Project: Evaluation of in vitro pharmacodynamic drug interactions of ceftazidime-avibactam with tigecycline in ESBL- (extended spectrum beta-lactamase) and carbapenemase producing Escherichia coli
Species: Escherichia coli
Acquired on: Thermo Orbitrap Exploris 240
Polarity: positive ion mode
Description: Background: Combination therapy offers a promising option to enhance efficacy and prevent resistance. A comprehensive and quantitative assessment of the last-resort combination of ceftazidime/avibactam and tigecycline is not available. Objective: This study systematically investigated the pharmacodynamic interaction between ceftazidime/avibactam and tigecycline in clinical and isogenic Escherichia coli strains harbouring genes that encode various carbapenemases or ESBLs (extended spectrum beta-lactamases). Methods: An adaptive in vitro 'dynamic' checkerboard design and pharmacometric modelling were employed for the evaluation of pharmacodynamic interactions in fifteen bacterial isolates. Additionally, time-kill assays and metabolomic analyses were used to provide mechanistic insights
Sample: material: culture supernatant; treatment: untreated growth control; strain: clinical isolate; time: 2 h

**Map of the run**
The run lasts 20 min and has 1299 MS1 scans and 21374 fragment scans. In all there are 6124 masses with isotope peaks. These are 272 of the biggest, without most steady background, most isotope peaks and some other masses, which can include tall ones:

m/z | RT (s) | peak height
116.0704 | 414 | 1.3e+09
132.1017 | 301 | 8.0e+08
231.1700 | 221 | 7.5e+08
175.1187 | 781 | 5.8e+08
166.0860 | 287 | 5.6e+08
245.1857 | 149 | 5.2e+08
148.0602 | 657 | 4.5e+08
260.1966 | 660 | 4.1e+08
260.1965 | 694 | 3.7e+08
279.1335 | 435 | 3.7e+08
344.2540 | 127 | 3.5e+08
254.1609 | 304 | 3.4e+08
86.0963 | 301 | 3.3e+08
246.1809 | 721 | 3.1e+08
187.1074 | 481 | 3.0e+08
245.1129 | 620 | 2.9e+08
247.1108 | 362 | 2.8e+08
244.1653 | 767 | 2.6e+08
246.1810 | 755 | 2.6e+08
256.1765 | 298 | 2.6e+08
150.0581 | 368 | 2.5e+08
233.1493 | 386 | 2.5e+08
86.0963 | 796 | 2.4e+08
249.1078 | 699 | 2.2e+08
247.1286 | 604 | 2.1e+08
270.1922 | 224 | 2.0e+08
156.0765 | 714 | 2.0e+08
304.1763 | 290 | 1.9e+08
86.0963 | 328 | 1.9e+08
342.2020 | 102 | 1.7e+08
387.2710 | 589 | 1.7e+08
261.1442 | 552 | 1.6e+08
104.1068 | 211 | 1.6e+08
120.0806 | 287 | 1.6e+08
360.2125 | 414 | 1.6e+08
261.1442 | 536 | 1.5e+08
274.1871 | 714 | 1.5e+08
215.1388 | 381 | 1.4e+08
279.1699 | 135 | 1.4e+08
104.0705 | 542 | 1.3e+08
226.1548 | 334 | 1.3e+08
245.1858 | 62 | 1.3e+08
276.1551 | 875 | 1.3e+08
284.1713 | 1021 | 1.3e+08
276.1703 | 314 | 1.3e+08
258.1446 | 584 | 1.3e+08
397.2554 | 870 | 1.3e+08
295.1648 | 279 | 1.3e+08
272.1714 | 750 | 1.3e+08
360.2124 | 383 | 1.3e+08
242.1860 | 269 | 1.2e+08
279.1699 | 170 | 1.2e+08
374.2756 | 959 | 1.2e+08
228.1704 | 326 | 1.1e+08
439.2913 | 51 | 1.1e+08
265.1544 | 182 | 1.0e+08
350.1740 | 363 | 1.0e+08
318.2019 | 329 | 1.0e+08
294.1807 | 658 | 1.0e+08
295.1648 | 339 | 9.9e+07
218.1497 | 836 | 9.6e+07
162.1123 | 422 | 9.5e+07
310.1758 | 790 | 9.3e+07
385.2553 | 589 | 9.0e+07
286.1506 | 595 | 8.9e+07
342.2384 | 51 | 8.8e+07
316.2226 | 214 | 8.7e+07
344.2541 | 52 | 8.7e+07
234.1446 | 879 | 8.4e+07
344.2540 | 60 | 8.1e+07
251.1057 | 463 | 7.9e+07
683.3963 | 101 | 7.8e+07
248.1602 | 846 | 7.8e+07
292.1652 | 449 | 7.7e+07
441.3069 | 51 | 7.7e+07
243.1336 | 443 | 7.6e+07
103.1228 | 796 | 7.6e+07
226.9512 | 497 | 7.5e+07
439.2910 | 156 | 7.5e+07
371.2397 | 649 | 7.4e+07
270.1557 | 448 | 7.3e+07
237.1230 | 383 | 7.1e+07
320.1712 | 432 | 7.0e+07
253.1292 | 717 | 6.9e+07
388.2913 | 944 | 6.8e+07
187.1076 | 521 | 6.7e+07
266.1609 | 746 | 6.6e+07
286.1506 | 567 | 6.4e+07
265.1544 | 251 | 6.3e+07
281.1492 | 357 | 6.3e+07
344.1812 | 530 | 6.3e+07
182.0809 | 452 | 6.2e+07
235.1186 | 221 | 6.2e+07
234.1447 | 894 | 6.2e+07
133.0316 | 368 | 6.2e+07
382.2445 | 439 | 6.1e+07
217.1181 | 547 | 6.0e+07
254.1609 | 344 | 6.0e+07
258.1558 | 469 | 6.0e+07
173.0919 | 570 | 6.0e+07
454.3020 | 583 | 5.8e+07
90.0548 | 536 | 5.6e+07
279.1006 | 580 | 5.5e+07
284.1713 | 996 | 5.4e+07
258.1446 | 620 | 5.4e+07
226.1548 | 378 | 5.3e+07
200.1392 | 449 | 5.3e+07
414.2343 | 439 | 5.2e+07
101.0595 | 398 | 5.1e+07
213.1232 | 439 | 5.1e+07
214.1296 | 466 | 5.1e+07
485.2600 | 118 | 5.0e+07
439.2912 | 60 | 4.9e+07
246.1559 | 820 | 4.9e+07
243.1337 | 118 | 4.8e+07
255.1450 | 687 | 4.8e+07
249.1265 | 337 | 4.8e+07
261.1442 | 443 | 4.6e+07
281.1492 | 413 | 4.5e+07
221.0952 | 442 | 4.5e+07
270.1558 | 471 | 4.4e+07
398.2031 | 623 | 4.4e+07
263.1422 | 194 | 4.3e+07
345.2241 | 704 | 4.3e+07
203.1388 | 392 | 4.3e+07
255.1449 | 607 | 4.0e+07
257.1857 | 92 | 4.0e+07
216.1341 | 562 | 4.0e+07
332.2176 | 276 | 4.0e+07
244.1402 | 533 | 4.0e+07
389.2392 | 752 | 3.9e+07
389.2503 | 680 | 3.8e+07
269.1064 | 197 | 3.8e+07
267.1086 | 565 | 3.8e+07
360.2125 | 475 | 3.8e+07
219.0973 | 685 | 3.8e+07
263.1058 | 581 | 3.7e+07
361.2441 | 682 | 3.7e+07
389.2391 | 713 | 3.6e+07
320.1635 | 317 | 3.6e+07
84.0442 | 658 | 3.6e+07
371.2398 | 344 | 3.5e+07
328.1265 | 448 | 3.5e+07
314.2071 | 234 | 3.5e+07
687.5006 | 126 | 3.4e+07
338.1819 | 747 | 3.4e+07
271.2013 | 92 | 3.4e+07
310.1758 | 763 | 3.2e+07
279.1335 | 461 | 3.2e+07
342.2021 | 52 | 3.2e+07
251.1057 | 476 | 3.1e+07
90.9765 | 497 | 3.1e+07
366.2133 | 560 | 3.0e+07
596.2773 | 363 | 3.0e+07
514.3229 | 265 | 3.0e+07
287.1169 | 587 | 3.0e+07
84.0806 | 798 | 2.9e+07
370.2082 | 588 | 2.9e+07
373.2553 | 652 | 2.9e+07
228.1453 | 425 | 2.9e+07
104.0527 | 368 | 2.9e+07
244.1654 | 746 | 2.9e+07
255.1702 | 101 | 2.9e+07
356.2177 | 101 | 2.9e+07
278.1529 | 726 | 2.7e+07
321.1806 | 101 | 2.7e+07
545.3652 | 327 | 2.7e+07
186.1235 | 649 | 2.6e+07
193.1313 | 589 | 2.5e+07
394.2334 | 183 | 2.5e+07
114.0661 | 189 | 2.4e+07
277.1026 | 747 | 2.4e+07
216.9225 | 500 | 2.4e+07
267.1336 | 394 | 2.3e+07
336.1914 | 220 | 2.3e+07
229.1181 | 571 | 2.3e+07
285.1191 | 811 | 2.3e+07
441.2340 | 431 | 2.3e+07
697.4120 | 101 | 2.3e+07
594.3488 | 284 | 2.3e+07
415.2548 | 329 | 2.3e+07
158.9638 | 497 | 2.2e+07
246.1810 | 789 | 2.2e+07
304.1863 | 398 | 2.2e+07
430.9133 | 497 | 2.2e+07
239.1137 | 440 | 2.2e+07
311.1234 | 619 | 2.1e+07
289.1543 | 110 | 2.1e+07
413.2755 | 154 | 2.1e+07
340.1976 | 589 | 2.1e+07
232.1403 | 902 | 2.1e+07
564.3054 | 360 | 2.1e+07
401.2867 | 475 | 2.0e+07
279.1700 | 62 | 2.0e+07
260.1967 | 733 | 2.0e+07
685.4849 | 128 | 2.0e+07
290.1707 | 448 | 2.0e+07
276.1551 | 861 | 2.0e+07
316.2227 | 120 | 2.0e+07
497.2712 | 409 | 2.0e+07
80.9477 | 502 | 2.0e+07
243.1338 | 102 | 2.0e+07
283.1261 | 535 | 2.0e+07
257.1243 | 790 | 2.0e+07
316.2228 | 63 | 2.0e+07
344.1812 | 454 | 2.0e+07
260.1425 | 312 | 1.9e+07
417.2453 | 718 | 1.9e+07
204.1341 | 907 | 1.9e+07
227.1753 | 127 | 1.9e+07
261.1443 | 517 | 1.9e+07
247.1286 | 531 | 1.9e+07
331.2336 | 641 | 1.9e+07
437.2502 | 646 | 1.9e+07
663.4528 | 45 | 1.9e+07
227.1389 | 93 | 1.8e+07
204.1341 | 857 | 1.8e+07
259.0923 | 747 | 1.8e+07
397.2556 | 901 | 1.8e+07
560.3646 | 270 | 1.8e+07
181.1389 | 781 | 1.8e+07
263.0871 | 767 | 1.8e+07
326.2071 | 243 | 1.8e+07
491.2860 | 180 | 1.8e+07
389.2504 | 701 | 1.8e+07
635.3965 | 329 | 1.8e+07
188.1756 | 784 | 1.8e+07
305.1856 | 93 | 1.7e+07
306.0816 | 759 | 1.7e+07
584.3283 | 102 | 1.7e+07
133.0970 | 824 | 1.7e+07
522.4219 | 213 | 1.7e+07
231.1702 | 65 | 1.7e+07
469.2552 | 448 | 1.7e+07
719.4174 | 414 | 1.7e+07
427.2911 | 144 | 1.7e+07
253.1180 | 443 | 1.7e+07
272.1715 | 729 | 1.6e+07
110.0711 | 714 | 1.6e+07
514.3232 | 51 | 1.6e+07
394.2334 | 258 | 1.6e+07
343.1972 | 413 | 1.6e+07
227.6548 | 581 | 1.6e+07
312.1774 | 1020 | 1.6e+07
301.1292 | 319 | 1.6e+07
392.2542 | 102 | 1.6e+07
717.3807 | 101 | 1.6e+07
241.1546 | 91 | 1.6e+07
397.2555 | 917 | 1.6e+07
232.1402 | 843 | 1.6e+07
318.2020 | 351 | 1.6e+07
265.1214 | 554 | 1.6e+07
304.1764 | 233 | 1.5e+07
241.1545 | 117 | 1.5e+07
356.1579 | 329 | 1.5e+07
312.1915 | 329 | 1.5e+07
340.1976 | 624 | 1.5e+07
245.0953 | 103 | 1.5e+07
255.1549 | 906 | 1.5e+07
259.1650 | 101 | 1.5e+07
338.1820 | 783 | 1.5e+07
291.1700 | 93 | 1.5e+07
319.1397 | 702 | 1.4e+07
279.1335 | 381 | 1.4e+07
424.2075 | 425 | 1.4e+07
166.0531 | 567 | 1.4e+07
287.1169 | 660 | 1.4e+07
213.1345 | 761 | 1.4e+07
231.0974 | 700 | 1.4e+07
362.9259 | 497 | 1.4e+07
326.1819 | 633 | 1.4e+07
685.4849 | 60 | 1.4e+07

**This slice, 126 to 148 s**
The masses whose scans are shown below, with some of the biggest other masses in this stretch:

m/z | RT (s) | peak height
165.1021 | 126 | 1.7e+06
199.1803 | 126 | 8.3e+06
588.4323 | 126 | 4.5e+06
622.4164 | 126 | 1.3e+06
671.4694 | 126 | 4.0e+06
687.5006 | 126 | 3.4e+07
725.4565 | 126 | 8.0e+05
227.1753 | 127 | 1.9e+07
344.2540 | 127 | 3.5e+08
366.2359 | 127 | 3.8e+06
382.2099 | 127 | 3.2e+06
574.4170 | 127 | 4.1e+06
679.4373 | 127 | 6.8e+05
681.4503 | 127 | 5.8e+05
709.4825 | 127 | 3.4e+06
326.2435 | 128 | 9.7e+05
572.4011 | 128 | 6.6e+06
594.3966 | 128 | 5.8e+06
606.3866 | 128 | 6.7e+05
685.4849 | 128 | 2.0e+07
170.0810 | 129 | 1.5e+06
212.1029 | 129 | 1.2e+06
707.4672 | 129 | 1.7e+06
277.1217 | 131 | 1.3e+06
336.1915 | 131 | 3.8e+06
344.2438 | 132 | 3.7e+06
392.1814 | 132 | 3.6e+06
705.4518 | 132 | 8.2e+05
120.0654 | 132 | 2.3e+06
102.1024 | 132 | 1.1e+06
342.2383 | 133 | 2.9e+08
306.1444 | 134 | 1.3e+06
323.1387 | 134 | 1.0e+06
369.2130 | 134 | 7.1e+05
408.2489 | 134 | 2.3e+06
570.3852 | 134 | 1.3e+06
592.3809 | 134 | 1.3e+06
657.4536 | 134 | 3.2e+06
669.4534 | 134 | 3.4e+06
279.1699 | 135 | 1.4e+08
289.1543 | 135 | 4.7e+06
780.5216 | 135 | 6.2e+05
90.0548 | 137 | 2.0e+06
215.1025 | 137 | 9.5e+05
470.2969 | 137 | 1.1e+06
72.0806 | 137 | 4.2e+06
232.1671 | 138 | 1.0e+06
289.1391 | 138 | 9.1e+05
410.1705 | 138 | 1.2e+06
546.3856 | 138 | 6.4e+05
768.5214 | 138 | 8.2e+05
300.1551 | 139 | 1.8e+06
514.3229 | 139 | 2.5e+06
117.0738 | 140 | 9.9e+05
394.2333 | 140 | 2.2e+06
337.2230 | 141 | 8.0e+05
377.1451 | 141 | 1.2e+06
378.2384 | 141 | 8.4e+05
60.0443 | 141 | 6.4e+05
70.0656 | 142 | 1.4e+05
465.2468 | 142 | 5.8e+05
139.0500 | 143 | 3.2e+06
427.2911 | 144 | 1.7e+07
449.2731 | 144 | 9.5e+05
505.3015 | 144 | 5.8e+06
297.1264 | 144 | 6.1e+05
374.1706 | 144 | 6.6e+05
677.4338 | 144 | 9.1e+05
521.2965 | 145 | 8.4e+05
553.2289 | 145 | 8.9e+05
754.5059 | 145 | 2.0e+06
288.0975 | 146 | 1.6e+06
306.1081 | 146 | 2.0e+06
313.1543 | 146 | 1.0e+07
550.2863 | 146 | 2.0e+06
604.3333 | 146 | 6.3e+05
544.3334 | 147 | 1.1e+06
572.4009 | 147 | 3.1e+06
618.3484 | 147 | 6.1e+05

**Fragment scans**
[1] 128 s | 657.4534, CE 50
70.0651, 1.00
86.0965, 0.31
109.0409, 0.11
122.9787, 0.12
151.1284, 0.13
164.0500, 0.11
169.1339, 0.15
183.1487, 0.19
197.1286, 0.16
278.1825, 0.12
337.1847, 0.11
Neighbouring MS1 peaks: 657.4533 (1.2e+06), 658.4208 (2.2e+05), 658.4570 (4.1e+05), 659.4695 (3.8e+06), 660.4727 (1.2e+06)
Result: Fragments with one fitting formula: 169.1339 C9H17N2O+, 86.0965 C5H12N+, 70.0651 C4H8N+. Possible markers: 86.0965 (leucine or isoleucine immonium), 70.0651 (proline immonium). Formula: undetermined. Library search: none.

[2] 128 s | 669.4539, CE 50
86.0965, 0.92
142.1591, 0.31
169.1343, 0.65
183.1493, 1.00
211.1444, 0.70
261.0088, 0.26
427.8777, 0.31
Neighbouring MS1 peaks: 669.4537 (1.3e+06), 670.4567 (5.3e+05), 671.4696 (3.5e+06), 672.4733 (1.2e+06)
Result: Best ion formula, uncertain: C33H61N6O8+. Confidence 0.72.
Annotated peaks: 211.1444 C11H19N2O2+; 183.1493 C10H19N2O+; 169.1343 C9H17N2O+; 142.1591 C9H20N+; 86.0965 C5H12N+

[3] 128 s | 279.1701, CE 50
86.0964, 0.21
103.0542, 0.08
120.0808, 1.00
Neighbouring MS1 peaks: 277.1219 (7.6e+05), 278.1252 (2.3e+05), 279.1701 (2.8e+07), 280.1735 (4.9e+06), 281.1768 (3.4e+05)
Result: Tentatively H-Phe-Leu-OH, CC(C)CC(NC(=O)C(N)Cc1ccccc1)C(=O)O or a related isomer (C15H22N2O3, [M+H]+). Confidence 0.55. Likely class: Carboxylic acids and derivatives.
Annotated peaks: 120.0808 C8H10N+; 103.0542 C8H7+; 86.0964 C5H12N+

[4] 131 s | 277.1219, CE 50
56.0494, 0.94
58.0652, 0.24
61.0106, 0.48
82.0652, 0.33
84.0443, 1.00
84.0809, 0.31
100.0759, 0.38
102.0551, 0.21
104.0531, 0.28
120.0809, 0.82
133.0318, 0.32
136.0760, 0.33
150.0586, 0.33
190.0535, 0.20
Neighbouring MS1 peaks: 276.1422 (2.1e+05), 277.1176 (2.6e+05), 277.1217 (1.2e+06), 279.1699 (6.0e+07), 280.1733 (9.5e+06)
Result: Best ion formula, uncertain: C11H21N2O4S+. Confidence 0.65. Likely class: Carboxylic acids and derivatives.
Annotated peaks: 190.0535 C7H12NO3S+ (loss of C4H9NO); 150.0586 C5H12NO2S+; 136.0760 C8H10NO+; 133.0318 C5H9O2S+; 120.0809 C8H10N+; 104.0531 C4H10NS+; 102.0551 C4H8NO2+; 100.0759 C5H10NO+; 84.0809 C5H10N+; 84.0443 C4H6NO+; 82.0652 C5H8N+; 61.0106 C2H5S+; 58.0652 C3H8N+; 56.0494 C3H6N+
Structure candidates for C11H20N2O4S [M+H]+, most likely first: CCC(=O)NC(C)C(=O)NC(CCSC)C(=O)O 11%; CCC(NC(C)=O)C(=O)NC(CCSC)C(=O)O (in silico) 4%; not listed 85%

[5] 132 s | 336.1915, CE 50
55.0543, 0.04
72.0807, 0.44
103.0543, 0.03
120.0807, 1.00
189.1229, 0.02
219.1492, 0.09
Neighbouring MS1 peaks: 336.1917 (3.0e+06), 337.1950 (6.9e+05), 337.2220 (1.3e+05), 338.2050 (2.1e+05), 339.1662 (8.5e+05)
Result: Ion C17H26N3O4+, likely [M+H]+ of C17H25N3O4; structure open. Confidence 1.00.
Annotated peaks: 219.1492 C13H19N2O+; 120.0807 C8H10N+; 72.0807 C4H10N+

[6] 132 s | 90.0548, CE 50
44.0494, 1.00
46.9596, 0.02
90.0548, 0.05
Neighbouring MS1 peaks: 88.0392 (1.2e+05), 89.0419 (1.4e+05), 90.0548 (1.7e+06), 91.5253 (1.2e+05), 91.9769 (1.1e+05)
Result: Composition C3H8NO2+; not identified further. This scan alone may not settle the call. Confidence 0.98.
Annotated peaks: 90.0548 C3H8NO2+ (precursor); 44.0494 C2H6N+ (loss of CH2O2)
Structure candidates for C3H7NO2 [M+H]+, most likely first: Alanine, CC(N)C(=O)O 23%; Sarcosine, CNCC(=O)O 3%; beta-Alanine, NCCC(=O)O 3%; not listed 71%

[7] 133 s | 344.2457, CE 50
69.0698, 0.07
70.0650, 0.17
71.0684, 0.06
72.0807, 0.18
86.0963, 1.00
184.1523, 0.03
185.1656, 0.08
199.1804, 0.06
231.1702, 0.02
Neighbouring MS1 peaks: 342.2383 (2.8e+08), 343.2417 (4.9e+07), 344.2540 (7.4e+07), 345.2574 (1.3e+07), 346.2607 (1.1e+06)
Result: Fragments with one fitting formula: 86.0963 C5H12N+, 72.0807 C4H10N+, 70.0650 C4H8N+, 69.0698 C5H9+. Possible markers: 86.0963 (leucine or isoleucine immonium), 70.0650 (proline immonium). Formula: undetermined. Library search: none. The spectrum may be mixed.

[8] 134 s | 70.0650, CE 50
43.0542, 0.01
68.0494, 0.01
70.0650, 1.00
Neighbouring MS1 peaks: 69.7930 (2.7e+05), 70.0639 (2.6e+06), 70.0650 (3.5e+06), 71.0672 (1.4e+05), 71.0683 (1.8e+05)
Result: Composition C4H8N+; not identified further. Confidence 0.99.
Annotated peaks: 70.0650 C4H8N+ (precursor); 43.0542 C3H7+ (loss of HCN)

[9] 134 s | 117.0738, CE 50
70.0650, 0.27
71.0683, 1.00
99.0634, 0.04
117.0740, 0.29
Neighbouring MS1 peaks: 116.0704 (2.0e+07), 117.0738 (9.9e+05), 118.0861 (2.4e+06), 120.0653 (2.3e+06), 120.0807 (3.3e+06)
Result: Composition C5H10NO2+; not identified further. What was isolated is the M+1 isotope of that ion.

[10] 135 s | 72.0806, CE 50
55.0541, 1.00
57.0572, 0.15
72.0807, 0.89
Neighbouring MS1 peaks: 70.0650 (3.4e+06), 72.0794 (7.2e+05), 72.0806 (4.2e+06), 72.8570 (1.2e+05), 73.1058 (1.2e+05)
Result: Composition C4H10N+; not identified further. Confidence 1.00.
Annotated peaks: 72.0807 C4H10N+ (precursor); 55.0541 C4H7+ (loss of NH3)

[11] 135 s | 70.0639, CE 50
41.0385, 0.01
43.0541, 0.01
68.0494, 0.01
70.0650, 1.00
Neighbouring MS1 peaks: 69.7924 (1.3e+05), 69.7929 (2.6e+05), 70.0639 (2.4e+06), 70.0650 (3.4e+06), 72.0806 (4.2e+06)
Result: Best ion formula, uncertain: C4H8N+. Confidence 0.88.
Annotated peaks: 70.0650 C4H8N+ (precursor); 43.0541 C3H7+ (loss of HCN); 41.0385 C3H5+ (loss of CH3N)

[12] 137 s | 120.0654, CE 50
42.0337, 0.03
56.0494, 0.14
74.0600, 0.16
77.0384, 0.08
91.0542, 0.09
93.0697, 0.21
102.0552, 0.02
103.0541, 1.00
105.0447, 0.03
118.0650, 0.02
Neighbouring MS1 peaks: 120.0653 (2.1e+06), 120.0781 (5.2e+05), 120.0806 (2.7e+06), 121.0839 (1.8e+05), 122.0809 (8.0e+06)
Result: Composition C4H10NO3+; not identified further. The spectrum may be mixed.

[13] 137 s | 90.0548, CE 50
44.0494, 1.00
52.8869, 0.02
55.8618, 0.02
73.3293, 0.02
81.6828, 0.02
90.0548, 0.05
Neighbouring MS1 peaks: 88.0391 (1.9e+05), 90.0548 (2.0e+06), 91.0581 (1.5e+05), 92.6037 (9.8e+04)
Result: Composition C3H8NO2+; not identified further. This scan alone may not settle the call. Confidence 0.98.
Annotated peaks: 90.0548 C3H8NO2+ (precursor); 44.0494 C2H6N+ (loss of CH2O2)
Structure candidates for C3H7NO2 [M+H]+, most likely first: Sarcosine, CNCC(=O)O 23%; beta-Alanine, NCCC(=O)O 4%; not listed 73%

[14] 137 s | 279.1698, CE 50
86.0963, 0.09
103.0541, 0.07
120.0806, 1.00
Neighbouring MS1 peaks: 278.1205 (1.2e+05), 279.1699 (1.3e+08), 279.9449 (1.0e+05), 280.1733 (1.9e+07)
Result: Tentatively H-Phe-Leu-OH, CC(C)CC(NC(=O)C(N)Cc1ccccc1)C(=O)O or a related isomer (C15H22N2O3, [M+H]+). Confidence 0.55. Likely class: Carboxylic acids and derivatives.
Annotated peaks: 120.0806 C8H10N+; 103.0541 C8H7+; 86.0963 C5H12N+

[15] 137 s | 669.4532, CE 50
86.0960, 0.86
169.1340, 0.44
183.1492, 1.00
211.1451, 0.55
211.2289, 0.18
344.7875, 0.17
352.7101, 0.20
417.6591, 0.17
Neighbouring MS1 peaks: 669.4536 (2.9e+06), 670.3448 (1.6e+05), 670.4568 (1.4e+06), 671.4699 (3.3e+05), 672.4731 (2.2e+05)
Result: Best ion formula, uncertain: C33H61N6O8+. Confidence 0.72.
Annotated peaks: 183.1492 C10H19N2O+; 169.1340 C9H17N2O+; 86.0960 C5H12N+

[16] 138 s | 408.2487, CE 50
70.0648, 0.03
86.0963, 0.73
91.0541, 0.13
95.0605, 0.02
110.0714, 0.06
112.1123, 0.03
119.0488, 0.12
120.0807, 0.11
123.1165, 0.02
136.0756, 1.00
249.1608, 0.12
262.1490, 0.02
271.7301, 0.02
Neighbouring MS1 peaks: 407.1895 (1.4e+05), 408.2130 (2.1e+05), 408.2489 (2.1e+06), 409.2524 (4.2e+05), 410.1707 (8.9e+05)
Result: Ion C21H34N3O5+, likely [M+H]+ of C21H33N3O5; structure open. Confidence 1.00.
Annotated peaks: 136.0756 C8H10NO+; 120.0807 C8H10N+; 119.0488 C8H7O+; 110.0714 C5H8N3+; 91.0541 C7H7+; 86.0963 C5H12N+
Structure candidates for C21H33N3O5 [M+H]+, most likely first: Tyr-Leu-Leu, CC(C)CC(NC(=O)C(CC(C)C)NC(=O)C(N)Cc1ccc(O)cc1)C(=O)O 19%; Neurotensin 11-13, CCC(C)C(NC(=O)C(N)Cc1ccc(O)cc1)C(=O)NC(CC(C)C)C(=O)O 12%; Tyr-Leu-Ile, CCC(C)C(NC(=O)C(CC(C)C)NC(=O)C(N)Cc1ccc(O)cc1)C(=O)O 5%; not listed 64%

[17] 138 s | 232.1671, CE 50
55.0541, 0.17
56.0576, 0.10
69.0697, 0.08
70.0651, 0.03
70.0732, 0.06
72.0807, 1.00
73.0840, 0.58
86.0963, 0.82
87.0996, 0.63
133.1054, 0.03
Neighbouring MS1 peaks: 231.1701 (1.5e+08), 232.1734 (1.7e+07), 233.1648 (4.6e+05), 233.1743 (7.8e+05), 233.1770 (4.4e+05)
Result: Fragments with one fitting formula: 86.0963 C5H12N+, 72.0807 C4H10N+, 69.0697 C5H9+, 55.0541 C4H7+. Possible markers: 86.0963 (leucine or isoleucine immonium). Formula: undetermined. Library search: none. The spectrum may be mixed.

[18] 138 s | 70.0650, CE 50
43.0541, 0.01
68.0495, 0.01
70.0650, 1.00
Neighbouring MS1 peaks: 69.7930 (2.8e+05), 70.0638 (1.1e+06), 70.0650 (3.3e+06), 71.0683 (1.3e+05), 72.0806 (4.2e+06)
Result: Composition C4H8N+; not identified further. Confidence 0.99.
Annotated peaks: 70.0650 C4H8N+ (precursor); 43.0541 C3H7+ (loss of HCN)

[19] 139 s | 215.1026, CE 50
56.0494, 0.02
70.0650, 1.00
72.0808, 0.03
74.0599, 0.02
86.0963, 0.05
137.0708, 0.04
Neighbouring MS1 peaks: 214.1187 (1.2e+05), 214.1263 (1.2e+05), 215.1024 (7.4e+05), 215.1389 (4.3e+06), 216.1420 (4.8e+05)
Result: Ion C9H15N2O4+, likely [M+H]+ of C9H14N2O4; structure open. Confidence 0.87. Likely class: Carboxylic acids and derivatives. The spectrum may be mixed.
Annotated peaks: 86.0963 C5H12N+; 70.0650 C4H8N+

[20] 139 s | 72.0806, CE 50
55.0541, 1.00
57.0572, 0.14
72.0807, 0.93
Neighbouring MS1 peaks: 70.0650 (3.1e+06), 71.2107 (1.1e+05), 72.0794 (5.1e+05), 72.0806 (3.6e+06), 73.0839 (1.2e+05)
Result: Composition C4H10N+; not identified further. Possibly formed in the source. Confidence 1.00.
Annotated peaks: 72.0807 C4H10N+ (precursor); 55.0541 C4H7+ (loss of NH3)

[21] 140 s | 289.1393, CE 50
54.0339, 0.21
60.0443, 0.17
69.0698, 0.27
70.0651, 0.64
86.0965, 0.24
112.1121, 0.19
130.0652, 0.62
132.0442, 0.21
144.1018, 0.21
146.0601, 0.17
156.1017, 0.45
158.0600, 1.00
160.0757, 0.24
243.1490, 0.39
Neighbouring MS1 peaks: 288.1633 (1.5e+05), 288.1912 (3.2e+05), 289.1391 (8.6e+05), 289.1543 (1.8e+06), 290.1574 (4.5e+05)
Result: Fragments with one fitting formula: 156.1017 C8H14NO2+, 144.1018 C7H14NO2+, 112.1121 C7H14N+, 86.0965 C5H12N+, 70.0651 C4H8N+, 69.0698 C5H9+, 60.0443 C2H6NO+, 54.0339 C3H4N+. Possible markers: 86.0965 (leucine or isoleucine immonium), 70.0651 (proline immonium). Formula: undetermined. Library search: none. The spectrum may be mixed.

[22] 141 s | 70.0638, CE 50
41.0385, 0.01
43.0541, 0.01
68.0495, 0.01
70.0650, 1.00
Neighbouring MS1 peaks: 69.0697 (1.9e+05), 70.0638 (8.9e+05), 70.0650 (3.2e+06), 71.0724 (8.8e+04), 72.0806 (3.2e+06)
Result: Best ion formula, uncertain: C4H8N+. Confidence 0.88.
Annotated peaks: 70.0650 C4H8N+ (precursor); 43.0541 C3H7+ (loss of HCN); 41.0385 C3H5+ (loss of CH3N)

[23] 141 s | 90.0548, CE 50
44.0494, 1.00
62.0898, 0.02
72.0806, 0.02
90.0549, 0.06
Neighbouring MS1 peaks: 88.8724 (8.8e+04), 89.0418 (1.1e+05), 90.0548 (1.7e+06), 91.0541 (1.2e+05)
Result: Ion C3H8NO2+, likely [M+H]+ of C3H7NO2; structure open. Confidence 0.83.
Annotated peaks: 90.0549 C3H8NO2+ (precursor); 44.0494 C2H6N+ (loss of CH2O2)
Structure candidates for C3H7NO2 [M+H]+, most likely first: Alanine, CC(N)C(=O)O 34%; Sarcosine, CNCC(=O)O 4%; beta-Alanine, NCCC(=O)O 3%; not listed 59%

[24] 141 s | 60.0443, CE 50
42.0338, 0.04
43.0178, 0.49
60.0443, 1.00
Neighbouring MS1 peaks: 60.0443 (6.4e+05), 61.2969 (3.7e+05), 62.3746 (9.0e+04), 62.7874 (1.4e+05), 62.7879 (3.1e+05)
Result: Composition C2H6NO+; not identified further. Confidence 1.00.
Annotated peaks: 60.0443 C2H6NO+ (precursor); 43.0178 C2H3O+ (loss of NH3); 42.0338 C2H4N+ (loss of H2O)

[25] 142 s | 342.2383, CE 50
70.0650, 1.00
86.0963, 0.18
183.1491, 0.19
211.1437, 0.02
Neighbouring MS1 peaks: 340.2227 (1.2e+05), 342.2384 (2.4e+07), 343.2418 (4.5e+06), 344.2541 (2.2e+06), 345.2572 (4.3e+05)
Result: Tentatively diprotin A, CCC(C)C(N)C(=O)N1CCCC1C(=O)NC(C(=O)O)C(C)CC or a related isomer (C17H31N3O4, [M+H]+). Confidence 0.60. Likely class: Carboxylic acids and derivatives.
Annotated peaks: 183.1491 C10H19N2O+; 86.0963 C5H12N+; 70.0650 C4H8N+

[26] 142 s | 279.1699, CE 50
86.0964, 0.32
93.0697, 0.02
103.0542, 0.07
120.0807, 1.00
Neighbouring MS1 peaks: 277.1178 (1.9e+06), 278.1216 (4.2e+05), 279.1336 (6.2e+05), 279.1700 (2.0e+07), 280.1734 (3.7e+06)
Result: Tentatively H-Phe-Leu-OH, CC(C)CC(NC(=O)C(N)Cc1ccccc1)C(=O)O or a related isomer (C15H22N2O3, [M+H]+). Confidence 0.55. Likely class: Carboxylic acids and derivatives.
Annotated peaks: 120.0807 C8H10N+; 103.0542 C8H7+; 86.0964 C5H12N+

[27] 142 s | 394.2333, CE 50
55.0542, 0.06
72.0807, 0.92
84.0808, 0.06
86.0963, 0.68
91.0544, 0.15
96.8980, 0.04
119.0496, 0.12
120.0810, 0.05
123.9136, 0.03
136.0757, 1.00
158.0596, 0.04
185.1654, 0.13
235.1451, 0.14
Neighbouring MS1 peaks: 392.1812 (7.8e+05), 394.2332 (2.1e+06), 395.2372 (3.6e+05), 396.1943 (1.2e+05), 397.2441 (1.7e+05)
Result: Tentatively Tyr-Val-Leu, CC(C)CC(NC(=O)C(NC(=O)C(N)Cc1ccc(O)cc1)C(C)C)C(=O)O or a related isomer (C20H31N3O5, [M+H]+). Confidence 0.52.
Annotated peaks: 185.1654 C10H21N2O+; 136.0757 C8H10NO+; 120.0810 C8H10N+; 119.0496 C8H7O+; 91.0544 C7H7+; 86.0963 C5H12N+; 84.0808 C5H10N+; 72.0807 C4H10N+; 55.0542 C4H7+
Structure candidates for C20H31N3O5 [M+H]+, most likely first: Tyr-Val-Leu, CC(C)CC(NC(=O)C(NC(=O)C(N)Cc1ccc(O)cc1)C(C)C)C(=O)O 25%; Tyr-Val-Ile, CCC(C)C(NC(=O)C(NC(=O)C(N)Cc1ccc(O)cc1)C(C)C)C(=O)O 7%; not listed 68%

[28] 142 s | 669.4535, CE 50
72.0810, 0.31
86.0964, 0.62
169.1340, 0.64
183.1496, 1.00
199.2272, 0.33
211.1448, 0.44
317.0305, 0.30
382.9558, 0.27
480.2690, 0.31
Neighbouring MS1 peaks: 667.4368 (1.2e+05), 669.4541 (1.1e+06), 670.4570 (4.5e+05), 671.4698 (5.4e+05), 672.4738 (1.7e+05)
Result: Best ion formula, uncertain: C33H61N6O8+. Confidence 0.72.
Annotated peaks: 480.2690 C24H38N3O7+; 211.1448 C11H19N2O2+; 183.1496 C10H19N2O+; 169.1340 C9H17N2O+; 86.0964 C5H12N+; 72.0810 C4H10N+

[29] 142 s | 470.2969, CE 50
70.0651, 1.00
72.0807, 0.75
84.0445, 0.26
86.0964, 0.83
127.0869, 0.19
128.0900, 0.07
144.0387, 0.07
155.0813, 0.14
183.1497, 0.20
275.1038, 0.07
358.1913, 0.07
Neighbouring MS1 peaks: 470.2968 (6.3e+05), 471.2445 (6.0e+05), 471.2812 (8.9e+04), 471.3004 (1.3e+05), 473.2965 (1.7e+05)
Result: Best ion formula, uncertain: C22H40N5O6+. Confidence 0.53.
Annotated peaks: 183.1497 C10H19N2O+; 155.0813 C7H11N2O2+; 127.0869 C6H11N2O+; 86.0964 C5H12N+; 84.0445 C4H6NO+; 72.0807 C4H10N+; 70.0651 C4H8N+

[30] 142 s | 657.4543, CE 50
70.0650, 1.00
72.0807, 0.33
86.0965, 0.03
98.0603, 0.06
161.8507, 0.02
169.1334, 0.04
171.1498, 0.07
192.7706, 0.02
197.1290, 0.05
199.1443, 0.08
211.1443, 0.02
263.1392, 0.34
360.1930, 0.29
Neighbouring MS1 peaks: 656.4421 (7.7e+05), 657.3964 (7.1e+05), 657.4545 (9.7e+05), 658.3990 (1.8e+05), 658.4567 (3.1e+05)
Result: Fragments with one fitting formula: 98.0603 C5H8NO+, 72.0807 C4H10N+, 70.0650 C4H8N+. Possible markers: 70.0650 (proline immonium). Formula: undetermined. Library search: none.

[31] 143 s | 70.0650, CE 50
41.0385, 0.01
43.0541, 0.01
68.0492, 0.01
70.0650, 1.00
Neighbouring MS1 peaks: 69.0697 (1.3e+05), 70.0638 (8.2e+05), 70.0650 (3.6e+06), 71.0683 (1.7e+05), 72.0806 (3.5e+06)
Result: Composition C4H8N+; not identified further. Confidence 0.99.
Annotated peaks: 70.0650 C4H8N+ (precursor); 43.0541 C3H7+ (loss of HCN); 41.0385 C3H5+ (loss of CH3N)

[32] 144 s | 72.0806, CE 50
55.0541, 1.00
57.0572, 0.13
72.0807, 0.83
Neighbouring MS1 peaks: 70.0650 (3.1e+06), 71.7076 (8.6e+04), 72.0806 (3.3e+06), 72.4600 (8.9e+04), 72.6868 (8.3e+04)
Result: Composition C4H10N+; not identified further. Possibly formed in the source. Confidence 1.00.
Annotated peaks: 72.0807 C4H10N+ (precursor); 55.0541 C4H7+ (loss of NH3)

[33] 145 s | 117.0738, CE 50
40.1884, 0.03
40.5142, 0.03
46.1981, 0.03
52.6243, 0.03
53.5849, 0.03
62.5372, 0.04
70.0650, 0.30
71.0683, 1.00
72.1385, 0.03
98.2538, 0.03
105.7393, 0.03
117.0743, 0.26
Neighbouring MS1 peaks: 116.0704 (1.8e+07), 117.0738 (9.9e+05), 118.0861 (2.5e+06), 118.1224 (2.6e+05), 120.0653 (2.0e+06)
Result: Composition C5H10NO2+; not identified further. What was isolated is the M+1 isotope of that ion.

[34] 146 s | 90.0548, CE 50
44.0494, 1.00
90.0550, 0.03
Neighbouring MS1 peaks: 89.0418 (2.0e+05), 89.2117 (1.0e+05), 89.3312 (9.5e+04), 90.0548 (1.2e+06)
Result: Ion C3H8NO2+, likely [M+H]+ of C3H7NO2; structure open. Confidence 0.83.
Annotated peaks: 90.0550 C3H8NO2+ (precursor); 44.0494 C2H6N+ (loss of CH2O2)
Structure candidates for C3H7NO2 [M+H]+, most likely first: Alanine, CC(N)C(=O)O 34%; beta-Alanine, NCCC(=O)O 4%; Sarcosine, CNCC(=O)O 3%; not listed 59%

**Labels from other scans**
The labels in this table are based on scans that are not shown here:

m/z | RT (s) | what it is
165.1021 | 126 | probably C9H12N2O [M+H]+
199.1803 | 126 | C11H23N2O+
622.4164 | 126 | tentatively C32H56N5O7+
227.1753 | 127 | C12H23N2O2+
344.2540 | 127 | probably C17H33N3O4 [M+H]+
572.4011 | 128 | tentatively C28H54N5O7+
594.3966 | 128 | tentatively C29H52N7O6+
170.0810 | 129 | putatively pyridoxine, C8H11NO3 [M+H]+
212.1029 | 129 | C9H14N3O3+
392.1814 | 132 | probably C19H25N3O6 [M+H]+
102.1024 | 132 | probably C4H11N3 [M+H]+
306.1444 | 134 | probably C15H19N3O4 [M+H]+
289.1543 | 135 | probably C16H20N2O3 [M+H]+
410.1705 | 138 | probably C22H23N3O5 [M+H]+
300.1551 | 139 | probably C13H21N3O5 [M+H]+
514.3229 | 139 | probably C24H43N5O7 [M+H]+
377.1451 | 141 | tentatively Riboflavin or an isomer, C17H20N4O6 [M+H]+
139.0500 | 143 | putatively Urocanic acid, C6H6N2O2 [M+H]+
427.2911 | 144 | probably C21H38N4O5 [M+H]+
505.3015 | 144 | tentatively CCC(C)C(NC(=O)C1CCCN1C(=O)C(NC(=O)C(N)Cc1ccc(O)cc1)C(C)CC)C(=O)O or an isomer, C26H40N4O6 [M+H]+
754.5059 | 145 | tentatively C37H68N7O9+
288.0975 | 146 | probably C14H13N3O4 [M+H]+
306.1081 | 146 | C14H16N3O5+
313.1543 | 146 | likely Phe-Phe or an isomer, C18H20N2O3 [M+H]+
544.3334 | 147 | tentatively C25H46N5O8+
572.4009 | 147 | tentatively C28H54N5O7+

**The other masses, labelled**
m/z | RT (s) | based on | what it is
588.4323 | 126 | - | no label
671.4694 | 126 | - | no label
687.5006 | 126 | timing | probably [2M+H]+ of the molecule that gives 344.2540 (C17H33N3O4)
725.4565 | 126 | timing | probably [2M+K]+ of the molecule that gives 344.2540 (C17H33N3O4)
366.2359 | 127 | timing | probably [M+Na]+ of the molecule that gives 344.2540 (C17H33N3O4)
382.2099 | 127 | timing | probably [M+K]+ of the molecule that gives 344.2540 (C17H33N3O4)
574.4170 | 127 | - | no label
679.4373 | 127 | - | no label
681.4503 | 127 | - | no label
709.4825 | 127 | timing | probably [2M+Na]+ of the molecule that gives 344.2540 (C17H33N3O4)
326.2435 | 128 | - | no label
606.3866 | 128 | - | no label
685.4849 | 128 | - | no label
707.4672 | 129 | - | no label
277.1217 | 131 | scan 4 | tentatively C11H21N2O4S+
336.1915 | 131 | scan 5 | probably C17H25N3O4 [M+H]+
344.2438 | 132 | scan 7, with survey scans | probably an isotope peak of 342.2383
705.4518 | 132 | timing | probably [2M+Na]+ of the molecule that gives 342.2383 (tentatively diprotin A or an isomer)
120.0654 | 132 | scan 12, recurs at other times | probably C4H10NO3+ (the spectrum may be mixed) (perhaps background, or a peak's tail)
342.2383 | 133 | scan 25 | tentatively diprotin A or an isomer, C17H31N3O4 [M+H]+
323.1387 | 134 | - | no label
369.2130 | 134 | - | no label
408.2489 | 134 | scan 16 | probably C21H33N3O5 [M+H]+
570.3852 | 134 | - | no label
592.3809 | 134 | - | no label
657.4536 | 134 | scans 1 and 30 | no label
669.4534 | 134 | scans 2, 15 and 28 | tentatively C33H61N6O8+
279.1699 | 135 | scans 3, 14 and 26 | tentatively H-Phe-Leu-OH or an isomer, C15H22N2O3 [M+H]+
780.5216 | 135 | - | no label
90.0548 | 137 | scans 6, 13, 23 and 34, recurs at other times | probably C3H7NO2 [M+H]+ (perhaps background, or a peak's tail)
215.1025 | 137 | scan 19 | probably C9H14N2O4 [M+H]+ (the spectrum may be mixed)
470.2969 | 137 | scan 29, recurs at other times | tentatively C22H40N5O6+ (perhaps background, or a peak's tail)
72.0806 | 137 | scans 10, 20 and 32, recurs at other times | C4H10N+ (perhaps background, or a peak's tail)
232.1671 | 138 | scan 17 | no label
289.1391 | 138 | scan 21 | no label
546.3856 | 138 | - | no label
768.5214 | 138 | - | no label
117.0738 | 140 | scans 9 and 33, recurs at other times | perhaps an isotope peak of C5H10NO2+ (perhaps background, or a peak's tail)
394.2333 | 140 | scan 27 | tentatively Tyr-Val-Leu or an isomer, C20H31N3O5 [M+H]+
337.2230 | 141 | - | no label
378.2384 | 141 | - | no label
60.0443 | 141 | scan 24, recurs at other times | C2H6NO+ (perhaps background, or a peak's tail)
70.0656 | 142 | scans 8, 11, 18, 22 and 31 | C4H8N+
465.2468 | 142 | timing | probably [M+K]+ of the molecule that gives 427.2911 (C21H38N4O5)
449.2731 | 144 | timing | probably [M+Na]+ of the molecule that gives 427.2911 (C21H38N4O5)
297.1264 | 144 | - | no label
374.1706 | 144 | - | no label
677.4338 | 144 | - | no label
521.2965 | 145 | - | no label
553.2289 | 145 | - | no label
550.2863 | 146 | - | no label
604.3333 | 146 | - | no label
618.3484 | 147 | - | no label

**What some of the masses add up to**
- At 127 s, 6 masses probably come from one molecule, C17H33N3O4: 344.2540 [M+H]+, 366.2359 [M+Na]+, 382.2099 [M+K]+, 687.5006 [2M+H]+, 709.4825 [2M+Na]+ and 725.4565 [2M+K]+.
- At 133 s, 2 masses probably come from one molecule, tentatively diprotin A or an isomer (C17H31N3O4): 342.2383 [M+H]+ and 705.4518 [2M+Na]+.
- At 144 s, 3 masses probably come from one molecule, C21H38N4O5: 427.2911 [M+H]+, 449.2731 [M+Na]+ and 465.2468 [M+K]+.